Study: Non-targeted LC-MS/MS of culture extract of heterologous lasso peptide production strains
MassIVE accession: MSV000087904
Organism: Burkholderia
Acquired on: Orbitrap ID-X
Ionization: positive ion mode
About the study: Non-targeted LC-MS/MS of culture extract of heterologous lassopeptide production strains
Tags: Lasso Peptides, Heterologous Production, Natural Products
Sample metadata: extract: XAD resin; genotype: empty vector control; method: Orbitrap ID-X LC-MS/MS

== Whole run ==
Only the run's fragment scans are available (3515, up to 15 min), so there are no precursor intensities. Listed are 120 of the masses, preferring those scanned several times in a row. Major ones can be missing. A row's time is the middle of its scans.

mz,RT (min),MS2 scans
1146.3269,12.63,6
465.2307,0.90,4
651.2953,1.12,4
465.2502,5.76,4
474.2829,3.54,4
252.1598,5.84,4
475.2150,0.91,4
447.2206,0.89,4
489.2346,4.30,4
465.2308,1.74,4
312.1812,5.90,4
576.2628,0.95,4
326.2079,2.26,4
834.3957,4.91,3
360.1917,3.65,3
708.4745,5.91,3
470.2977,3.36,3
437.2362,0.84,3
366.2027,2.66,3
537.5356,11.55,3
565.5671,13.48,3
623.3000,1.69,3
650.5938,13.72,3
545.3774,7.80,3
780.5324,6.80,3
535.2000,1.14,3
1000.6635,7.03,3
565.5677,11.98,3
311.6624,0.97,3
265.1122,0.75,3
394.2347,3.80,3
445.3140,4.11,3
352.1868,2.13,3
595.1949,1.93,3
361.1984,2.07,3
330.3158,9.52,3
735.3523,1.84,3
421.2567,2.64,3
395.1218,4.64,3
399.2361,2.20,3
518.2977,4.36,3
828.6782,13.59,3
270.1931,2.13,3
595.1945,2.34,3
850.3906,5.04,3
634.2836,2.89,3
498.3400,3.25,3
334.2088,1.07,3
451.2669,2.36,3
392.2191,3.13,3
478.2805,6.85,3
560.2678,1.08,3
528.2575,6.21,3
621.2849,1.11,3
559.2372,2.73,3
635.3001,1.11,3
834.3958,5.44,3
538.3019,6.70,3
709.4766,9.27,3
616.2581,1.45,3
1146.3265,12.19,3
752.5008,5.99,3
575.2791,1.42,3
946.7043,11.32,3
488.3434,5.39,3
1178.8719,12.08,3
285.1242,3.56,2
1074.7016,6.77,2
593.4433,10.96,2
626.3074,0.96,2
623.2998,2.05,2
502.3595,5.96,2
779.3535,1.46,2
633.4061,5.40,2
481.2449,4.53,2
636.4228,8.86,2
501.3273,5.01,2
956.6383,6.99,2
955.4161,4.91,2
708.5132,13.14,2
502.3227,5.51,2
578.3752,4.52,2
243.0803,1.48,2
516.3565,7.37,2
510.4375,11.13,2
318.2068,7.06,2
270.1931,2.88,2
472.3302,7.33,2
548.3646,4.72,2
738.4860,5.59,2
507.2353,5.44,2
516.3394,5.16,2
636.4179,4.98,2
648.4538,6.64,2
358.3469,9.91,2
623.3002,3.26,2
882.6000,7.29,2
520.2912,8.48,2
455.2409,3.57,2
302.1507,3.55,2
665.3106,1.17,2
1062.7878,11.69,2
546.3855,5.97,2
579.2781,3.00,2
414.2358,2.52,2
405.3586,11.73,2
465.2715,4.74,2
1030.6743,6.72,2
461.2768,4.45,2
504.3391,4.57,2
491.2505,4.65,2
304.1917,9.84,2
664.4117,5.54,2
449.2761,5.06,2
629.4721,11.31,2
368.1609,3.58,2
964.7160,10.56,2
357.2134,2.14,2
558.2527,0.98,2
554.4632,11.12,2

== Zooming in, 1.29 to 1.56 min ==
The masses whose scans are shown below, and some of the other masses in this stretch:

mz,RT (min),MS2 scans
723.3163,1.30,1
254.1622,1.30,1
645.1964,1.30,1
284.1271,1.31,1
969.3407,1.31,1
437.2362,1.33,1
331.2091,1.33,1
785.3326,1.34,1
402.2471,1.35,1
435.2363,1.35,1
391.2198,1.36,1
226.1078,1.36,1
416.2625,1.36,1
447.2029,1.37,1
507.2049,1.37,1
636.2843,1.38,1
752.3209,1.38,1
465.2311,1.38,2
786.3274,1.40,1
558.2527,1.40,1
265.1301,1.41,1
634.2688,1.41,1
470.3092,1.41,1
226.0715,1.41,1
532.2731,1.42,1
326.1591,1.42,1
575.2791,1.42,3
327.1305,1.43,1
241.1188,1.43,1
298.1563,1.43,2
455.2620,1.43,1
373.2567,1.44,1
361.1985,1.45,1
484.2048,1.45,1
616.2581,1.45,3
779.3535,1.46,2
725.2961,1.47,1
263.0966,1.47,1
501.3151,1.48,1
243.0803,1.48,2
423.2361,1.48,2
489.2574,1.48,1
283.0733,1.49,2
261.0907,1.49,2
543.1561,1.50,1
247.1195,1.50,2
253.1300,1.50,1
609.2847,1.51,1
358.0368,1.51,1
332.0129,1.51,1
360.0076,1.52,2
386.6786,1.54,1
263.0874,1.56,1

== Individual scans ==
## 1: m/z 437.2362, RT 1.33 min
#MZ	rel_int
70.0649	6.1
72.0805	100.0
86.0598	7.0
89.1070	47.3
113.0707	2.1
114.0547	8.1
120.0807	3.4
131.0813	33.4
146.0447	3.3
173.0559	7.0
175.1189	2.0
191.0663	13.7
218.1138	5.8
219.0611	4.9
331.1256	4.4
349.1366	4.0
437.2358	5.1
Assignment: C16H33N6O8+; most likely C16H32N6O8 as [M+H]+. No structure assigned. Estimated probability 0.95.

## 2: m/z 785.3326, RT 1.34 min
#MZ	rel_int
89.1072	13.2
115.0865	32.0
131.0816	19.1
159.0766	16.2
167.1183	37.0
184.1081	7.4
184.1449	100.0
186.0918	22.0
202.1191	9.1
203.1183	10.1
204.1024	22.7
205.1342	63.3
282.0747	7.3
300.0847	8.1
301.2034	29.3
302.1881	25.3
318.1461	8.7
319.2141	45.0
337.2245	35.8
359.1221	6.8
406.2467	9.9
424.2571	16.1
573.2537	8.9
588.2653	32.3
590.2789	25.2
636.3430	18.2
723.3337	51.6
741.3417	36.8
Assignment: Losses from the precursor: CO2 to 741.3417. By mass alone: 167.1183 C9H15N2O+, 159.0766 C6H11N2O3+, 131.0816 C5H11N2O2+, 115.0865 C5H11N2O+, 89.1072 C4H13N2+. No confident formula. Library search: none.

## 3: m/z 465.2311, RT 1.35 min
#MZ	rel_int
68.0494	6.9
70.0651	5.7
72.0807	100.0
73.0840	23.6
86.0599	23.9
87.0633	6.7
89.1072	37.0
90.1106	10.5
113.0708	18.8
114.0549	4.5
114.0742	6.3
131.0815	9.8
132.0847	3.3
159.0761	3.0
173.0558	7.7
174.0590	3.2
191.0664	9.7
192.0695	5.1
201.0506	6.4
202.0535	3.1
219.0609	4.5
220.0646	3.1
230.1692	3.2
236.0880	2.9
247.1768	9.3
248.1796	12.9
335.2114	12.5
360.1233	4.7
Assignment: C17H33N6O9+; most likely C17H32N6O9 as [M+H]+. No structure assigned. Estimated probability 0.89. Class: Carboxylic acids and derivatives. This scan alone may not settle the call.
Chance of each structure for C17H32N6O9 [M+H]+: 0.14 NCCCCNC(=O)C(CCCN(O)C=O)NC(=O)C(CO)NC(=O)C(N)C(O)C(=O)O (in silico) | 0.86 not listed

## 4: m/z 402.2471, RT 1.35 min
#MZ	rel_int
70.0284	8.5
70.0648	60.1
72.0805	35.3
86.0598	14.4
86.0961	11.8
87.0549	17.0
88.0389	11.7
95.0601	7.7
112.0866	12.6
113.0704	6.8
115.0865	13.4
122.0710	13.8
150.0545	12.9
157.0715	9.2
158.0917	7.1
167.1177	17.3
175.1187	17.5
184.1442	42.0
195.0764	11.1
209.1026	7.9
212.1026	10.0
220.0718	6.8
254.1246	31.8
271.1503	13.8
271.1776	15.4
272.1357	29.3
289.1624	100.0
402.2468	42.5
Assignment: Best ion formula, uncertain: C16H32N7O5+. Estimated probability 0.57.
Chance of each structure for C16H31N7O5 [M+H]+: 0.29 Ile-Asn-Arg, CCC(C)C(N)C(=O)NC(CC(N)=O)C(=O)NC(CCCN=C(N)N)C(=O)O | 0.05 leucylasparagylarginine, CC(C)CC(N)C(=O)NC(CC(N)=O)C(=O)NC(CCCN=C(N)N)C(=O)O | 0.05 Ile-Arg-Asn, CCC(C)C(N)C(=O)NC(CCCN=C(N)N)C(=O)NC(CC(N)=O)C(=O)O | 0.61 not listed

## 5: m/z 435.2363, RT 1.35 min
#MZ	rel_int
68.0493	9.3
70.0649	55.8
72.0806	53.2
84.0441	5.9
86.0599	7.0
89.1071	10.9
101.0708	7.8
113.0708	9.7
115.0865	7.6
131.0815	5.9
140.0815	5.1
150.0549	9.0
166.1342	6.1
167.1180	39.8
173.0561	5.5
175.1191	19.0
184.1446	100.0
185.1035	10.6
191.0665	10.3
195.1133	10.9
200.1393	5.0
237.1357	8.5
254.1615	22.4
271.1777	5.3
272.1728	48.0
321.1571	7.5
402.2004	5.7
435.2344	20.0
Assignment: Best ion formula, uncertain: C20H31N6O5+. Estimated probability 0.54.
Chance of each structure for C20H30N6O5 [M+H]+: 0.08 tyrosylprolylarginine, NC(N)=NCCCC(NC(=O)C1CCCN1C(=O)C(N)Cc1ccc(O)cc1)C(=O)O | 0.06 Pro-Arg-Tyr, NC(N)=NCCCC(NC(=O)C1CCCN1)C(=O)NC(Cc1ccc(O)cc1)C(=O)O | 0.86 not listed

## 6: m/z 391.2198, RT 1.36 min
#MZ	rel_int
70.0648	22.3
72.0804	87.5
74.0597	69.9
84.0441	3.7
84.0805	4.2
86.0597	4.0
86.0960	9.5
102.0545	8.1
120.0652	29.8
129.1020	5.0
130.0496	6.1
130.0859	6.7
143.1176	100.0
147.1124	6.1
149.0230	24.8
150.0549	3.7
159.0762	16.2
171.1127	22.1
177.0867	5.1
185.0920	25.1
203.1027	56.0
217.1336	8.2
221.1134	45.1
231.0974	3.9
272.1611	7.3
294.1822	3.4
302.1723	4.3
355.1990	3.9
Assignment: C16H31N4O7+; most likely C16H30N4O7 as [M+H]+. No structure assigned. Estimated probability 0.79.

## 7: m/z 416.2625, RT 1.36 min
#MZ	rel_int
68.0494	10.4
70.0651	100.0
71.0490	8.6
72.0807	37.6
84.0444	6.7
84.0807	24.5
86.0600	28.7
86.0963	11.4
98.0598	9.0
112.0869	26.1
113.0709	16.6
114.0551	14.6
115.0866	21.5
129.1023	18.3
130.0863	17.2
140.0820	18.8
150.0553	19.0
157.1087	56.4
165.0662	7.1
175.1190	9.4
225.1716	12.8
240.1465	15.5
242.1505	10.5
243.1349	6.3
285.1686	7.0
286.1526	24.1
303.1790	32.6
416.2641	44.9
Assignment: [M+H]+ of C17H33N7O5; a weak lead is Gln-Arg-Ile, CCC(C)C(NC(=O)C(CCCN=C(N)N)NC(=O)C(N)CCC(N)=O)C(=O)O or something close to it. Estimated probability 0.52. Class: Polypeptides.

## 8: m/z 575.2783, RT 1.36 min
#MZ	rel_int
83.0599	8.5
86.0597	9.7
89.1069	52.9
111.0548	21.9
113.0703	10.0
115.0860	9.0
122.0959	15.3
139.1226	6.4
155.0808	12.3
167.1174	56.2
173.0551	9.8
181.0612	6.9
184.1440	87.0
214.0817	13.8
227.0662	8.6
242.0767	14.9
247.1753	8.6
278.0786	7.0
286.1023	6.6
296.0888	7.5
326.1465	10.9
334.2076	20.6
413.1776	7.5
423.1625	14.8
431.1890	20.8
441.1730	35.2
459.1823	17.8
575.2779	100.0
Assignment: C22H39N8O10+; most likely C22H38N8O10 as [M+H]+. No structure assigned. Estimated probability 0.75.

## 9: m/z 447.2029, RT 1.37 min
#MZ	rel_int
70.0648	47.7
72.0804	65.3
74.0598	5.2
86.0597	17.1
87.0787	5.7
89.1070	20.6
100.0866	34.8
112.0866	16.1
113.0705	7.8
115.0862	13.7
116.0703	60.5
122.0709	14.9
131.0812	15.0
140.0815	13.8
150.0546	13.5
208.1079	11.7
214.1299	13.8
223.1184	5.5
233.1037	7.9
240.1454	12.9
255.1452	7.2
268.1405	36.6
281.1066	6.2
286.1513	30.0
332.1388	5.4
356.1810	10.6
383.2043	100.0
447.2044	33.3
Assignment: Best ion formula, uncertain: C17H31N6O6S+. Estimated probability 0.53.

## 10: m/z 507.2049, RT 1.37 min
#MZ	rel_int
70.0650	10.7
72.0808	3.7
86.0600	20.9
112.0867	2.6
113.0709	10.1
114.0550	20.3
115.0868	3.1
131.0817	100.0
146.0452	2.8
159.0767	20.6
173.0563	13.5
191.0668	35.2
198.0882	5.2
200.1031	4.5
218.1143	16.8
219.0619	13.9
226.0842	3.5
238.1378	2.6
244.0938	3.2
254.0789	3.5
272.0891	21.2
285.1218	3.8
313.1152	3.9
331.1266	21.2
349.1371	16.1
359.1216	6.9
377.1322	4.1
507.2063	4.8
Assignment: By mass alone: 173.0563 C6H9N2O4+, 159.0767 C6H11N2O3+, 131.0817 C5H11N2O2+, 114.0550 C5H8NO2+, 86.0600 C4H8NO+. No confident formula. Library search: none.

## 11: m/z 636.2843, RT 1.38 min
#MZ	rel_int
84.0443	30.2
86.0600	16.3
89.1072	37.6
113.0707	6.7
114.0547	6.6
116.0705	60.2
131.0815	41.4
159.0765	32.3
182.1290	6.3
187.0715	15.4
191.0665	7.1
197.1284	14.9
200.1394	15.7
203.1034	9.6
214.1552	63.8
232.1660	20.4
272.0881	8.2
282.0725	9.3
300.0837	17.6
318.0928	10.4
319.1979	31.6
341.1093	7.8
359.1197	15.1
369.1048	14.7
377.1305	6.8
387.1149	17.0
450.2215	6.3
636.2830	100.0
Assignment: Best ion formula, uncertain: C24H42N7O13+. Estimated probability 0.56.

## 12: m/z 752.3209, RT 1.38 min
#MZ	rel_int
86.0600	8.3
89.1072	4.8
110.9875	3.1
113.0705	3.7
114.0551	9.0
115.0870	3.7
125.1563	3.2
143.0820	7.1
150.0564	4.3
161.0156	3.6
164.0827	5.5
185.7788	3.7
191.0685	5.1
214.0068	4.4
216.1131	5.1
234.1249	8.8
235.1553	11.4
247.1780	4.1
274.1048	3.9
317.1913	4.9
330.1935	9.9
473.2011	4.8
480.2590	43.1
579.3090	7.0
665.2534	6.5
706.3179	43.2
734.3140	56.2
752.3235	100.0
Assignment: By mass alone: 143.0820 C6H11N2O2+, 114.0551 C5H8NO2+, 113.0705 C5H9N2O+, 89.1072 C4H13N2+, 86.0600 C4H8NO+. Candidate ion formulas, none certain: C39H48ClFN5O7+ 0.50. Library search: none.

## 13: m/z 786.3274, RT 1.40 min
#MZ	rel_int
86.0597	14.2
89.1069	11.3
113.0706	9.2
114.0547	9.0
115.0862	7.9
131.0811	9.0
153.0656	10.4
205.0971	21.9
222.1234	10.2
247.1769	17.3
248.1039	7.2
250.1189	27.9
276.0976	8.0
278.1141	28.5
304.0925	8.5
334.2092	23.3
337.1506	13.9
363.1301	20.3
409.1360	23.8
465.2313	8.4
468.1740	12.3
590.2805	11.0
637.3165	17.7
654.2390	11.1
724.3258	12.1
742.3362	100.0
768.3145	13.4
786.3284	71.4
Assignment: Losses from the precursor: H2O to 768.3145, CO2 to 742.3362. By mass alone: 153.0656 C7H9N2O2+, 131.0811 C5H11N2O2+, 113.0706 C5H9N2O+, 89.1069 C4H13N2+, 86.0597 C4H8NO+. No confident formula. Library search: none.

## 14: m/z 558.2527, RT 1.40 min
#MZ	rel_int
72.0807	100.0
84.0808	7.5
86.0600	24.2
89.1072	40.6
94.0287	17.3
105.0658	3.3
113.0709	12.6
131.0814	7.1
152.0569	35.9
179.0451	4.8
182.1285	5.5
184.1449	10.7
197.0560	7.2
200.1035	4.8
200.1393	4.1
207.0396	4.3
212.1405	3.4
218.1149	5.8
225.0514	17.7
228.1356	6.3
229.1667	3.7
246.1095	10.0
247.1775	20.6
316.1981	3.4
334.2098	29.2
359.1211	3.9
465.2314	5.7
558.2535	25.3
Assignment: Best ion formula, uncertain: C22H36N7O10+. This ion alone may not settle the call. Estimated probability 0.78.

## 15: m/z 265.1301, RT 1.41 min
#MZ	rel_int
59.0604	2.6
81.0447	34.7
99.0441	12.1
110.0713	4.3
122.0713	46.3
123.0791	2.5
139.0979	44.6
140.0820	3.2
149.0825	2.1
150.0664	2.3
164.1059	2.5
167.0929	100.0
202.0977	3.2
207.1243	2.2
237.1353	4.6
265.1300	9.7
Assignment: C12H17N4O3+; most likely C12H16N4O3 as [M+H]+. No structure assigned. Estimated probability 0.74.

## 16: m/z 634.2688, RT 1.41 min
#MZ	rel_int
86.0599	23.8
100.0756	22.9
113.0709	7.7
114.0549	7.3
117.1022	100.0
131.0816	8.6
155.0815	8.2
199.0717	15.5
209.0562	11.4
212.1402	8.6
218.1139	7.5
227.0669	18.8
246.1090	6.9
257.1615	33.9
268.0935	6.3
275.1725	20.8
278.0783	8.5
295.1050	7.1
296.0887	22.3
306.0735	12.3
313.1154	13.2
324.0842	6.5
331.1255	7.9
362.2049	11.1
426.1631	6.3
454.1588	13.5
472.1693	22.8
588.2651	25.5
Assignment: By mass alone: 155.0815 C7H11N2O2+, 131.0816 C5H11N2O2+, 117.1022 C5H13N2O+, 100.0756 C5H10NO+, 86.0599 C4H8NO+. Candidate ion formulas, none certain: C24H40N7O13+ 0.13. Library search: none.

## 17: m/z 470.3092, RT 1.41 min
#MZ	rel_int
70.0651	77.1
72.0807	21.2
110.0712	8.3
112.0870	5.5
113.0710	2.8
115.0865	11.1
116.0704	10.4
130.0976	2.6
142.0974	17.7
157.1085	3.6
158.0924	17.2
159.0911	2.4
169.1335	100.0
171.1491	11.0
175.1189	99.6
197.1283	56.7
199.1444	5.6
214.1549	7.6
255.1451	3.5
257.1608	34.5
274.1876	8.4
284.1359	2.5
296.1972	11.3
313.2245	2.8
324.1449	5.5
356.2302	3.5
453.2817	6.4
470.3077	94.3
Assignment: C21H40N7O5+; most likely C21H39N7O5 as [M+H]+. No structure assigned. Estimated probability 0.98. Class: Polypeptides.
Chance of each structure for C21H39N7O5 [M+H]+: 0.10 CC(C)C(NC(=O)C1CCCN1)C(=O)NC(C(=O)NC(CCCNC(=N)N)C(=O)O)C(C)C (in silico) | 0.90 not listed

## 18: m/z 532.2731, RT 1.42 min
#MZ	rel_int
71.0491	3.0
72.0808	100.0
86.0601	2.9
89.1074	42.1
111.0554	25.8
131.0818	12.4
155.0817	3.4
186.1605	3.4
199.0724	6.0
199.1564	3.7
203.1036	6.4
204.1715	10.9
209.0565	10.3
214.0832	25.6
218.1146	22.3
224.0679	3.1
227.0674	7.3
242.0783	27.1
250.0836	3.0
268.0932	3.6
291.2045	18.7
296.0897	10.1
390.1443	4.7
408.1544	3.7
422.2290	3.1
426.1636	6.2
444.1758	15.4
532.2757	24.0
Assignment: Best ion formula, uncertain: C21H38N7O9+. This ion alone may not settle the call. Estimated probability 0.66.

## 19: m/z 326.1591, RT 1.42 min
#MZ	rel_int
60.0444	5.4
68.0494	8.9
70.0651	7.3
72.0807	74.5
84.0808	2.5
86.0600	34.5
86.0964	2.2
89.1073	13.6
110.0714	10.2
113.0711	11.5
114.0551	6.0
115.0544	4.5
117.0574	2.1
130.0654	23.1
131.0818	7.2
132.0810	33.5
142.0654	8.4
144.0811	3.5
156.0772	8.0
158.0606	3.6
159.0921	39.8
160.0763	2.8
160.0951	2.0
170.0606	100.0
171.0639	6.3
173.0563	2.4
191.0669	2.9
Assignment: By mass alone: 159.0921 C10H11N2+, 132.0810 C9H10N+, 130.0654 C9H8N+, 86.0600 C4H8NO+, 72.0807 C4H10N+. No confident formula. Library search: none.

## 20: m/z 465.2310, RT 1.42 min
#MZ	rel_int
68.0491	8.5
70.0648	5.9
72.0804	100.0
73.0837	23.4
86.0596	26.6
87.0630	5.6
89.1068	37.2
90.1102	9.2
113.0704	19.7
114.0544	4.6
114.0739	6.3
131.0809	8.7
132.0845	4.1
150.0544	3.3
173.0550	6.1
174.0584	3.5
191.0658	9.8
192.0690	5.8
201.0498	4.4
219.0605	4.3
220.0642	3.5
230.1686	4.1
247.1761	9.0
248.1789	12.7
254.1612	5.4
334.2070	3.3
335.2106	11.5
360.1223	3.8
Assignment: C17H33N6O9+; most likely C17H32N6O9 as [M+H]+. No structure assigned. This scan alone may not settle the call. Estimated probability 0.86.
Chance of each structure for C17H32N6O9 [M+H]+: 0.14 NCCCCNC(=O)C(CCCN(O)C=O)NC(=O)C(CO)NC(=O)C(N)C(O)C(=O)O (in silico) | 0.86 not listed

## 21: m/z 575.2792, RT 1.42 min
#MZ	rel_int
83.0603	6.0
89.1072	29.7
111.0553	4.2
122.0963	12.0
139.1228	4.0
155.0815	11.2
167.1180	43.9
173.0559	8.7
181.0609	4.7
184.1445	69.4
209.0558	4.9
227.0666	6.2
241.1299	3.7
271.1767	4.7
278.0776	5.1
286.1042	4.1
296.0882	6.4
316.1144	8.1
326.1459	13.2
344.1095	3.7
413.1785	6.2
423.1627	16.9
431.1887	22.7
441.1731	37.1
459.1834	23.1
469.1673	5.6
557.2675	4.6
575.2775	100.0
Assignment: C22H39N8O10+; most likely C22H38N8O10 as [M+H]+. No structure assigned. This scan alone may not settle the call. Estimated probability 0.72.

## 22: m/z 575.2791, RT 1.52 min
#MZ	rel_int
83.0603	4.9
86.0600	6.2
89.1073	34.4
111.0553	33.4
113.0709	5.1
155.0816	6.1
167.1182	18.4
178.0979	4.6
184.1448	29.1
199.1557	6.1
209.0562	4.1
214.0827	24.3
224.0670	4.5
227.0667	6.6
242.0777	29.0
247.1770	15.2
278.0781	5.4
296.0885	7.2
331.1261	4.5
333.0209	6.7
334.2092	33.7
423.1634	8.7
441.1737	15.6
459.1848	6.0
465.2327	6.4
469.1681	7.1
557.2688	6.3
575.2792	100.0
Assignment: Losses from the precursor: H2O to 557.2688. C22H39N8O10+; most likely C22H38N8O10 as [M+H]+. No structure assigned. Estimated probability 0.77.

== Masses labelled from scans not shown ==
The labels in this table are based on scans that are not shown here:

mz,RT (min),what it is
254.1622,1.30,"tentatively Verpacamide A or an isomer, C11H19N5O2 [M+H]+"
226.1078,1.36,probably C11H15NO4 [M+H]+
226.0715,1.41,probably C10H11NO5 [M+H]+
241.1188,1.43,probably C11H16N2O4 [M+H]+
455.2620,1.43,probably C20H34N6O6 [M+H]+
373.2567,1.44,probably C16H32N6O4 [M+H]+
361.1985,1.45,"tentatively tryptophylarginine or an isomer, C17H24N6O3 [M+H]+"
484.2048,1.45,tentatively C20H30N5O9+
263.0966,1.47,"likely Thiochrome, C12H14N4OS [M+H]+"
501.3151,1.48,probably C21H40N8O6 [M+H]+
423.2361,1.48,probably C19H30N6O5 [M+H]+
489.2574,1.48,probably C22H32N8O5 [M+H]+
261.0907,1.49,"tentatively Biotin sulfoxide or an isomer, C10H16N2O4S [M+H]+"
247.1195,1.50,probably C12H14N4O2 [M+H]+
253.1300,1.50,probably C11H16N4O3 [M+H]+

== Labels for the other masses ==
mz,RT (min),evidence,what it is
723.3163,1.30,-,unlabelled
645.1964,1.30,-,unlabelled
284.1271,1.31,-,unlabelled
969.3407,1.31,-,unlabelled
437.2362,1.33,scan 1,probably C16H32N6O8 [M+H]+
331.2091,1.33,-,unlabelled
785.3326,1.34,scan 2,unlabelled
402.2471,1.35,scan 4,tentatively C16H32N7O5+
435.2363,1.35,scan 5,tentatively C20H31N6O5+
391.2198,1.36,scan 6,probably C16H30N4O7 [M+H]+
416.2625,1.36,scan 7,"tentatively Gln-Arg-Ile or an isomer, C17H33N7O5 [M+H]+"
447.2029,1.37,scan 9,tentatively C17H31N6O6S+
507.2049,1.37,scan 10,unlabelled
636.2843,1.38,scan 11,tentatively C24H42N7O13+
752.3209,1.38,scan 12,unlabelled
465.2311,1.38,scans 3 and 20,probably C17H32N6O9 [M+H]+
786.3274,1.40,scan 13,unlabelled
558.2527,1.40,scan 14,tentatively C22H36N7O10+
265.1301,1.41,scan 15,probably C12H16N4O3 [M+H]+
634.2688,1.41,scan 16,unlabelled
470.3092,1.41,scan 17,probably C21H39N7O5 [M+H]+
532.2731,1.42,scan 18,tentatively C21H38N7O9+
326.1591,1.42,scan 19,unlabelled
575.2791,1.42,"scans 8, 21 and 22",probably C22H38N8O10 [M+H]+
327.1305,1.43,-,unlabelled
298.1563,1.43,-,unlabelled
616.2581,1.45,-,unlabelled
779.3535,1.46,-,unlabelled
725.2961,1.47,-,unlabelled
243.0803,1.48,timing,probably [M+H-H2O]+ of the molecule that gives 261.0907 (tentatively Biotin sulfoxide or an isomer)
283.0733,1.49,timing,probably [M+Na]+ of the molecule that gives 261.0907 (tentatively Biotin sulfoxide or an isomer)
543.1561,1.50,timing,probably [2M+Na]+ of the molecule that gives 261.0907 (tentatively Biotin sulfoxide or an isomer)
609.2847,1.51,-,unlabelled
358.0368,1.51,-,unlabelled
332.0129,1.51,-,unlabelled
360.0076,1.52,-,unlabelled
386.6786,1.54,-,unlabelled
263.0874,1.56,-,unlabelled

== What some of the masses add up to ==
- At 1.49 min, 4 masses probably come from one molecule, tentatively Biotin sulfoxide or an isomer (C10H16N2O4S): 261.0907 [M+H]+, 283.0733 [M+Na]+, 243.0803 [M+H-H2O]+ and 543.1561 [2M+Na]+.